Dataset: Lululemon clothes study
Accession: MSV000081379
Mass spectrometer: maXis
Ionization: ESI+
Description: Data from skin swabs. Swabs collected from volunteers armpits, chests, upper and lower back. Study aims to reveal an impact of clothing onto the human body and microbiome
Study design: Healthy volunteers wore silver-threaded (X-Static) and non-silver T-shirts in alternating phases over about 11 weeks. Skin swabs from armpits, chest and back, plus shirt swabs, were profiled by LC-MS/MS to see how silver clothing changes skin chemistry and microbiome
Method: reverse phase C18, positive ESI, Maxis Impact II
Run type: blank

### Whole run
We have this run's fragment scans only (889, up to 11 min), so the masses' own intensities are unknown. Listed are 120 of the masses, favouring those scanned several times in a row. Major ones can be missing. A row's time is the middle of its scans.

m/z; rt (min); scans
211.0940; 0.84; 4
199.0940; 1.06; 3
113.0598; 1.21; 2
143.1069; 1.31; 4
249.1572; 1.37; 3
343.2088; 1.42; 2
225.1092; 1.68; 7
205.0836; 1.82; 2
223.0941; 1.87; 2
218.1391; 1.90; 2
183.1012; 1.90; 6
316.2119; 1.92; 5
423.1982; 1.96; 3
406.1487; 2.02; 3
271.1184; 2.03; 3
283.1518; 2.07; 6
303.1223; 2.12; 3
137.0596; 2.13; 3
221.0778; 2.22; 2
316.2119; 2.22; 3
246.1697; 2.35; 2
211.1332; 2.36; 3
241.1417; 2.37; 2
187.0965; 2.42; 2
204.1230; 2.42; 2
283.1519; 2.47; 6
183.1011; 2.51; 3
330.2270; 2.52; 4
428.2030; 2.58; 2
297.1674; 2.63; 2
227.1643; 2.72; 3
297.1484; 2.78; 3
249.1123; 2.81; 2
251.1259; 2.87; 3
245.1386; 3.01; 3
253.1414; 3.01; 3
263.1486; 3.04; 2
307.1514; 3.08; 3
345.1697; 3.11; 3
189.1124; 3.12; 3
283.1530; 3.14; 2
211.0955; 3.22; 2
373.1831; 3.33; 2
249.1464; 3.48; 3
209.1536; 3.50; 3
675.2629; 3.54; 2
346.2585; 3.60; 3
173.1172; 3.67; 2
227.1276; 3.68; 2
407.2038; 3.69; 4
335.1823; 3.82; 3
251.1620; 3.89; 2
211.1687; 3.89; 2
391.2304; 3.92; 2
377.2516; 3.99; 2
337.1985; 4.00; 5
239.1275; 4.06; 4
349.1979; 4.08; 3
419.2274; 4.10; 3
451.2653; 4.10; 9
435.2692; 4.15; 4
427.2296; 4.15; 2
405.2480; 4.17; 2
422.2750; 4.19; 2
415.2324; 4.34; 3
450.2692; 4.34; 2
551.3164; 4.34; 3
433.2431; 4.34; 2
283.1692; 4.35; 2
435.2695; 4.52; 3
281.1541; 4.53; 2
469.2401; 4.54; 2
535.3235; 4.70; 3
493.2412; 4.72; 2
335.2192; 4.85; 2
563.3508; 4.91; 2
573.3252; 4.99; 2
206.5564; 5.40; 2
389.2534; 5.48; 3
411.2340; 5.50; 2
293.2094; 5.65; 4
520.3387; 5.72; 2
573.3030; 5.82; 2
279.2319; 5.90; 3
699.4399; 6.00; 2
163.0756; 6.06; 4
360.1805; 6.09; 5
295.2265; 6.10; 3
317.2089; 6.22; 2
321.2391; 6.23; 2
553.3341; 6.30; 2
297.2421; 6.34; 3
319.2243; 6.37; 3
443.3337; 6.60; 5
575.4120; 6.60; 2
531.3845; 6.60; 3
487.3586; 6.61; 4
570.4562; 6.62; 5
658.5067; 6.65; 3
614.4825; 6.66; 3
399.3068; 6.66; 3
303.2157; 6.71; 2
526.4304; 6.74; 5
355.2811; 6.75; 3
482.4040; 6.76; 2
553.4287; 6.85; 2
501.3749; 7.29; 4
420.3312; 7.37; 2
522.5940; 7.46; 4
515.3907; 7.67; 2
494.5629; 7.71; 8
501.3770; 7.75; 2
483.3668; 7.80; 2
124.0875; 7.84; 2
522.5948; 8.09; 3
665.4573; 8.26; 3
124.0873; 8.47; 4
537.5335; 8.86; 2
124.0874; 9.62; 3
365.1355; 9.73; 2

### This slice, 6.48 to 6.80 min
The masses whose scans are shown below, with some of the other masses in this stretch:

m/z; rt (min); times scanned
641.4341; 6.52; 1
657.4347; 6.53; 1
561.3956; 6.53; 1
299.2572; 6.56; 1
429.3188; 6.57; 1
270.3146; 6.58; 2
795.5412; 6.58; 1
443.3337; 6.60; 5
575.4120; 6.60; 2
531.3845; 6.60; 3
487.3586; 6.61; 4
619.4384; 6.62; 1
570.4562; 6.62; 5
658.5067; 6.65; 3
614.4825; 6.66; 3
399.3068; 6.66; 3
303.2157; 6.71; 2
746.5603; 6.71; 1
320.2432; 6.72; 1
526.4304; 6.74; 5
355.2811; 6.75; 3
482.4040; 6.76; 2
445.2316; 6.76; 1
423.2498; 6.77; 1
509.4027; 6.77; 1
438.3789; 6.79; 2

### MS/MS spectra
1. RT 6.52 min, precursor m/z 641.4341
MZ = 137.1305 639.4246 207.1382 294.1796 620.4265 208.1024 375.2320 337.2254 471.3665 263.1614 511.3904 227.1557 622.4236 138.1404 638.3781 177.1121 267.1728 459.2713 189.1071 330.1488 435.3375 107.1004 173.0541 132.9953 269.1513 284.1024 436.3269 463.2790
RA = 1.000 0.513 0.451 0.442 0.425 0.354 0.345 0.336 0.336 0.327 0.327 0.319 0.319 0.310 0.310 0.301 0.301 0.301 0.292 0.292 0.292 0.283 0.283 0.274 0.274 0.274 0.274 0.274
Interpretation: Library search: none. No confident formula. Low-mass fragments fit 173.0541 C6H9N2O4+.

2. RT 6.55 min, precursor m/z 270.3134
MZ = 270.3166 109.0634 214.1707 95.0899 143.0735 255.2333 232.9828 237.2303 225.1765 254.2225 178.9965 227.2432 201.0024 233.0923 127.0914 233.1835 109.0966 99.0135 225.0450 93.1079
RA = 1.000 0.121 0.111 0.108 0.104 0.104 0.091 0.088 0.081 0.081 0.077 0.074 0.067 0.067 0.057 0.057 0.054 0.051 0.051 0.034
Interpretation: Best ion formula, uncertain: C18H40N+. A better scan would help confirm this.

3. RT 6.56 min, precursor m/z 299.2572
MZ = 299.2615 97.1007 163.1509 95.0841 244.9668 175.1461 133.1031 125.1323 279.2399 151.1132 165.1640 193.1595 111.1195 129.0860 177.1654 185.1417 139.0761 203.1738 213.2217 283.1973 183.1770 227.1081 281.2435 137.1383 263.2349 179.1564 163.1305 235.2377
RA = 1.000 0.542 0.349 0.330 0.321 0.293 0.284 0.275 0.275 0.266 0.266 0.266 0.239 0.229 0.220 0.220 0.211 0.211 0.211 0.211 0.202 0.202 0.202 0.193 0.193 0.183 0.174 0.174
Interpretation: Best ion formula, uncertain: C18H35O3+.

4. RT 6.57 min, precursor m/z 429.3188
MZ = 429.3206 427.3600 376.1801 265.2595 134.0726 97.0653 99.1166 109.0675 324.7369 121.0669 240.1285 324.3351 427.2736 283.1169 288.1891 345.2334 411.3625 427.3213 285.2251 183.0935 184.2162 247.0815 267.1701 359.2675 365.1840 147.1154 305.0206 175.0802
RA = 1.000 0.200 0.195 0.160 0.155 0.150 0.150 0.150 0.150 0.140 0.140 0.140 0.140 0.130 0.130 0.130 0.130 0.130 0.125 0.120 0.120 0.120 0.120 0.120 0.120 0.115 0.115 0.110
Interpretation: Best ion formula, uncertain: C22H46NaO6+. This ion alone may not settle the call. Much of the strong signal is not assigned to this ion.

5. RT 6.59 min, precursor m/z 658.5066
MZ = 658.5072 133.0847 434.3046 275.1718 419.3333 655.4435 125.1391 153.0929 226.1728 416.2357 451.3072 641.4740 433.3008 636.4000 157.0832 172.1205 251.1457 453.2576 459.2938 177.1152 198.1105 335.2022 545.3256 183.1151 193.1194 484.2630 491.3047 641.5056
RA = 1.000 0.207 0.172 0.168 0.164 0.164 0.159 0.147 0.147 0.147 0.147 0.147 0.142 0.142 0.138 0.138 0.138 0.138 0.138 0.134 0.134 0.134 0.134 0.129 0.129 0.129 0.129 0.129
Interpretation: Best ion formula, uncertain: C33H72NO11+. A better scan would help confirm this.

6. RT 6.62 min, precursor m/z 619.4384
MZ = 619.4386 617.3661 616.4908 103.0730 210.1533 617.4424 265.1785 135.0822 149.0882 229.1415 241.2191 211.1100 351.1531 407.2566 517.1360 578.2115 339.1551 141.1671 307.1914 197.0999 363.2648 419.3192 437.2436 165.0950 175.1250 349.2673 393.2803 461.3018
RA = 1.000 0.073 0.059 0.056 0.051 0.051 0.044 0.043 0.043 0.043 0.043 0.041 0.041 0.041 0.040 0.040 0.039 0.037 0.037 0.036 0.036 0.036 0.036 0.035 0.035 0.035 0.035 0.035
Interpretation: Best ion formula, uncertain: C31H64NaO10+. This ion alone may not settle the call.

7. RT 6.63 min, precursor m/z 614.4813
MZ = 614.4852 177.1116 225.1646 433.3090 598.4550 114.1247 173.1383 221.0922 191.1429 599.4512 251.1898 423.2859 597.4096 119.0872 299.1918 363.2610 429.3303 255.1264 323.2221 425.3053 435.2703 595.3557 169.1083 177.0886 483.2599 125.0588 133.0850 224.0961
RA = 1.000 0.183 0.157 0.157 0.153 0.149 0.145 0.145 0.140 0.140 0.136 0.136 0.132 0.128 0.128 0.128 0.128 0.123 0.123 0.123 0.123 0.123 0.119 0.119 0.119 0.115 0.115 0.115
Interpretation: Best ion formula, uncertain: C31H68NO10+. A better scan would help confirm this.

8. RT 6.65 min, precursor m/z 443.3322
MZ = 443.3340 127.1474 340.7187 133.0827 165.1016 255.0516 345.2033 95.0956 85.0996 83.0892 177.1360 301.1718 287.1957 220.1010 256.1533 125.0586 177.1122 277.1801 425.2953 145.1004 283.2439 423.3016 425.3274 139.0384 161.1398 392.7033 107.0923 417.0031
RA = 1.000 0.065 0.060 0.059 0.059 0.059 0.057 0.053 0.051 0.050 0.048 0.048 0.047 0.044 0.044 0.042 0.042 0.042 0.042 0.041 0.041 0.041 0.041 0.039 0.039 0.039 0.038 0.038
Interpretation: Best ion formula, uncertain: C23H48NaO6+. This ion alone may not settle the call.

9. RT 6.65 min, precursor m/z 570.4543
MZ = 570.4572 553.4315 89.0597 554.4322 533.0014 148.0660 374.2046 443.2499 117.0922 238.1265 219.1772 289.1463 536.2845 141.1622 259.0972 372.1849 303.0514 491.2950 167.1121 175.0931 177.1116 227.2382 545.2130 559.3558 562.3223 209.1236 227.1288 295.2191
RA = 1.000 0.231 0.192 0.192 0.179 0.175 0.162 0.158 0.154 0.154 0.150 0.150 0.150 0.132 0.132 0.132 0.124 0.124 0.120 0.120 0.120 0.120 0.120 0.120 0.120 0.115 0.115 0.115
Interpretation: The ion is C29H64NO9+. A better scan would help confirm this.

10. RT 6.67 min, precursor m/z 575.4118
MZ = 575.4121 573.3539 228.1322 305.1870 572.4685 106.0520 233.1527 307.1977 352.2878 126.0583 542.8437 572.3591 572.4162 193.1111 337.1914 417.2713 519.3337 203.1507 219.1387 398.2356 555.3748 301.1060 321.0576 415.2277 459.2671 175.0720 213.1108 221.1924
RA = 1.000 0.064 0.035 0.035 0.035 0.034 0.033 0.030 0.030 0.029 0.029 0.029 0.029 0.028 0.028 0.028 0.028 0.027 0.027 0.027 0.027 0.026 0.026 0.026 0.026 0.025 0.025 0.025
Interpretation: Best ion formula, uncertain: C29H60NaO9+. This ion alone may not settle the call.

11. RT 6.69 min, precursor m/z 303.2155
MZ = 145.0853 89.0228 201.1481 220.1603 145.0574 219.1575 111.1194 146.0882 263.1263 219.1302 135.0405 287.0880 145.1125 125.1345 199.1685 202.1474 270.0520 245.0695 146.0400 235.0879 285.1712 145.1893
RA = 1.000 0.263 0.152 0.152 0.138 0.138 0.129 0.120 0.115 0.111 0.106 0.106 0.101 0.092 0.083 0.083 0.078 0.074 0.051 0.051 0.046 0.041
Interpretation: Best ion formula, uncertain: C16H31O5+. A better scan would help confirm this. Confidence 0.77.
Annotated peaks:
219.1575 C11H23O4+ (loss of C5H8O)
201.1481 C11H21O3+ (loss of C5H10O2)
199.1685 C12H23O2+ (loss of C4H8O3)
145.0853 C7H13O3+ (loss of C9H18O2)
89.0228 C3H5O3+

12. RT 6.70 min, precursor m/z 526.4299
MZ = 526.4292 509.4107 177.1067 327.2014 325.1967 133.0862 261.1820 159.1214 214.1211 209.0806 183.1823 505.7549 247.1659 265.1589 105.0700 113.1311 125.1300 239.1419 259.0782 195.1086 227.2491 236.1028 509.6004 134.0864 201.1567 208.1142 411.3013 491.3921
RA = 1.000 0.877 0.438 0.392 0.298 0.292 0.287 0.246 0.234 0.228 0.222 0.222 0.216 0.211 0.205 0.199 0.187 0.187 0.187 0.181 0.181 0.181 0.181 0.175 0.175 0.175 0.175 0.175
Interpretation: The ion is C27H60NO8+. A better scan would help confirm this.

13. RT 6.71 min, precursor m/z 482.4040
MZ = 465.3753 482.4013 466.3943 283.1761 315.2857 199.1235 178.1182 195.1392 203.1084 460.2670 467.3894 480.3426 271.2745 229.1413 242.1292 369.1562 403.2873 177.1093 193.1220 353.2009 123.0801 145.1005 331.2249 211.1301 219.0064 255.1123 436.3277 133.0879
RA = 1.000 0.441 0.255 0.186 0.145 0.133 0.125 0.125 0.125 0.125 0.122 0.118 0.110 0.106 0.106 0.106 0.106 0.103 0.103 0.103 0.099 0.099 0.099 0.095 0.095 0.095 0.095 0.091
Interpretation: Best ion formula, uncertain: C25H56NO7+. A better scan would help confirm this.

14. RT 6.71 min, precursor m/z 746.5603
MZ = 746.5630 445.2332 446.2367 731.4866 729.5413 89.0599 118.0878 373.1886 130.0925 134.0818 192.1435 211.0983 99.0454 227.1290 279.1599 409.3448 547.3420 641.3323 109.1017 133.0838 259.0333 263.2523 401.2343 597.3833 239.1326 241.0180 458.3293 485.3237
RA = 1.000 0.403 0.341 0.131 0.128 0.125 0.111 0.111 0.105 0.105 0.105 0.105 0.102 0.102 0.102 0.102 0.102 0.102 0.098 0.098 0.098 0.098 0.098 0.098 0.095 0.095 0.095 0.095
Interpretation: Best ion formula, uncertain: C37H80NO13+. A better scan would help confirm this.

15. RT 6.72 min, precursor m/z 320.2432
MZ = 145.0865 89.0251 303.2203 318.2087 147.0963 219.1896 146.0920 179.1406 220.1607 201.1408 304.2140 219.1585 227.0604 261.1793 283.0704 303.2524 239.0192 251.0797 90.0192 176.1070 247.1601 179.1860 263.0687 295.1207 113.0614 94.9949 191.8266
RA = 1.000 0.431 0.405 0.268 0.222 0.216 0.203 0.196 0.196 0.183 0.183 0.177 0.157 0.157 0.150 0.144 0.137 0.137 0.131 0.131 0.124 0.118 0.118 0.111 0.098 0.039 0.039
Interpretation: The ion is C16H34NO5+. A better scan would help confirm this.

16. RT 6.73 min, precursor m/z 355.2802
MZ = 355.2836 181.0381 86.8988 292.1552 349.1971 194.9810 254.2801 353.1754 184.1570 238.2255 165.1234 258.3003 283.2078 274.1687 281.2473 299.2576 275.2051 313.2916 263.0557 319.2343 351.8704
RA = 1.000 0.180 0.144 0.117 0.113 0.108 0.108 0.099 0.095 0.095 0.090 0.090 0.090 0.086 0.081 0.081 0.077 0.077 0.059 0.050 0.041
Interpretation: Best ion formula, uncertain: C21H39O4+. A better scan would help confirm this.

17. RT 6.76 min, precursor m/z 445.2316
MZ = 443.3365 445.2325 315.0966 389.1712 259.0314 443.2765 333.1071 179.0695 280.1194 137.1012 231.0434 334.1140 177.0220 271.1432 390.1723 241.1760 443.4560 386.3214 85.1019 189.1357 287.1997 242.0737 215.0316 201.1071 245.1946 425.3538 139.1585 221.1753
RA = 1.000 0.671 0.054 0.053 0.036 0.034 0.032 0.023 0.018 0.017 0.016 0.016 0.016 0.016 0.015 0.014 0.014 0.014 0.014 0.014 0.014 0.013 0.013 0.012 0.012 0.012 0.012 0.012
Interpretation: Best ion formula, uncertain: C20H39NaO7P+. Much of the strong signal is not assigned to this ion.

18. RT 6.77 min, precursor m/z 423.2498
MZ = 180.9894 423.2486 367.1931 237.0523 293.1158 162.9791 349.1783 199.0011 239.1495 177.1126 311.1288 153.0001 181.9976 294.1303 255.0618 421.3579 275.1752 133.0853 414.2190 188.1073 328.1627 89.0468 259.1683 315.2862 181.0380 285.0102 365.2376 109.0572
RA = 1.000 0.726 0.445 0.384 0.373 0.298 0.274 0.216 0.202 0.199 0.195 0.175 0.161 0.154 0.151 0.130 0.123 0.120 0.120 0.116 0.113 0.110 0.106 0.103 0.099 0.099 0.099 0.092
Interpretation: Ion C20H40O7P+, likely [M+H]+ of C20H39O7P; structure open. Confidence 0.73.
Annotated peaks:
423.2486 C20H40O7P+ (precursor)
349.1783 C16H30O6P+ (loss of C4H10O)
315.2862 C19H39O3+ (loss of CHO4P)
311.1288 C12H24O7P+ (loss of C8H16)
293.1158 C12H22O6P+ (loss of C8H18O)
275.1752 C14H28O3P+ (loss of C6H12O4)
259.1683 C17H23O2+
255.0618 C8H16O7P+ (loss of C12H24)
237.0523 C8H14O6P+ (loss of C12H26O)
180.9894 C4H6O6P+
177.1126 C8H17O4+
162.9791 C4H4O5P+
133.0853 C6H13O3+
Ranked candidates for C20H39O7P [M+H]+:
dibutyl 2-dibutoxyphosphorylbutanedioate, CCCCOC(=O)CC(C(=O)OCCCC)P(=O)(OCCCC)OCCCC 0.38
(1,4-dioctoxy-1,4-dioxobutan-2-yl)phosphonic acid, CCCCCCCCOC(=O)CC(C(=O)OCCCCCCCC)P(=O)(O)O 0.06
2-dioctoxyphosphorylbutanedioic acid, CCCCCCCCOP(=O)(OCCCCCCCC)C(CC(=O)O)C(=O)O 0.03
none of these 0.53

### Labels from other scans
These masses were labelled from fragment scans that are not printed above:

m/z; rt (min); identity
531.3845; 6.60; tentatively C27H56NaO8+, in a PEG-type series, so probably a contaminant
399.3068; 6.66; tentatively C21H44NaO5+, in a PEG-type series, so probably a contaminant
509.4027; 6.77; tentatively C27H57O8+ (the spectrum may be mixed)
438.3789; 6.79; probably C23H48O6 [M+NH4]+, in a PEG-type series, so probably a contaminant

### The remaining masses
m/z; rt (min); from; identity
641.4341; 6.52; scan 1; unknown
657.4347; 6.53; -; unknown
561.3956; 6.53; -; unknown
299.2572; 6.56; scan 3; tentatively C18H35O3+
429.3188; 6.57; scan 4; tentatively C22H46NaO6+ (the spectrum may be mixed)
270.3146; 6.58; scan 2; tentatively C18H40N+
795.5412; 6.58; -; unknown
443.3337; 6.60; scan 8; tentatively C23H48NaO6+, in a PEG-type series, so probably a contaminant
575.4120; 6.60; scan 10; tentatively C29H60NaO9+, in a PEG-type series, so probably a contaminant
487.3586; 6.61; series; probably a PEG-type polymer or detergent, in a series 44.026 Da apart in neutral mass
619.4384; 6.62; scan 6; tentatively C31H64NaO10+, in a PEG-type series, so probably a contaminant
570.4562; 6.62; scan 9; probably C29H64NO9+, in a PEG-type series, so probably a contaminant
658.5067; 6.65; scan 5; tentatively C33H72NO11+, in a PEG-type series, so probably a contaminant
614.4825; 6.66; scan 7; tentatively C31H68NO10+, in a PEG-type series, so probably a contaminant
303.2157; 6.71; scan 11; tentatively C16H31O5+
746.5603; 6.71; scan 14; tentatively C37H80NO13+
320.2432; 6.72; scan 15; probably C16H34NO5+
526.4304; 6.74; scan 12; probably C27H60NO8+, in a PEG-type series, so probably a contaminant
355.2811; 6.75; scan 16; tentatively C21H39O4+, in a PEG-type series, so probably a contaminant
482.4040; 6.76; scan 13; tentatively C25H56NO7+, in a PEG-type series, so probably a contaminant
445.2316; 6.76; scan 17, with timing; probably [M+Na]+ of the molecule that gives 423.2498 (C20H39O7P)
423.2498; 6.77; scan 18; probably C20H39O7P [M+H]+

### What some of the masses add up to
- At 6.77 min, 2 masses probably come from one molecule, C20H39O7P: 423.2498 [M+H]+ and 445.2316 [M+Na]+.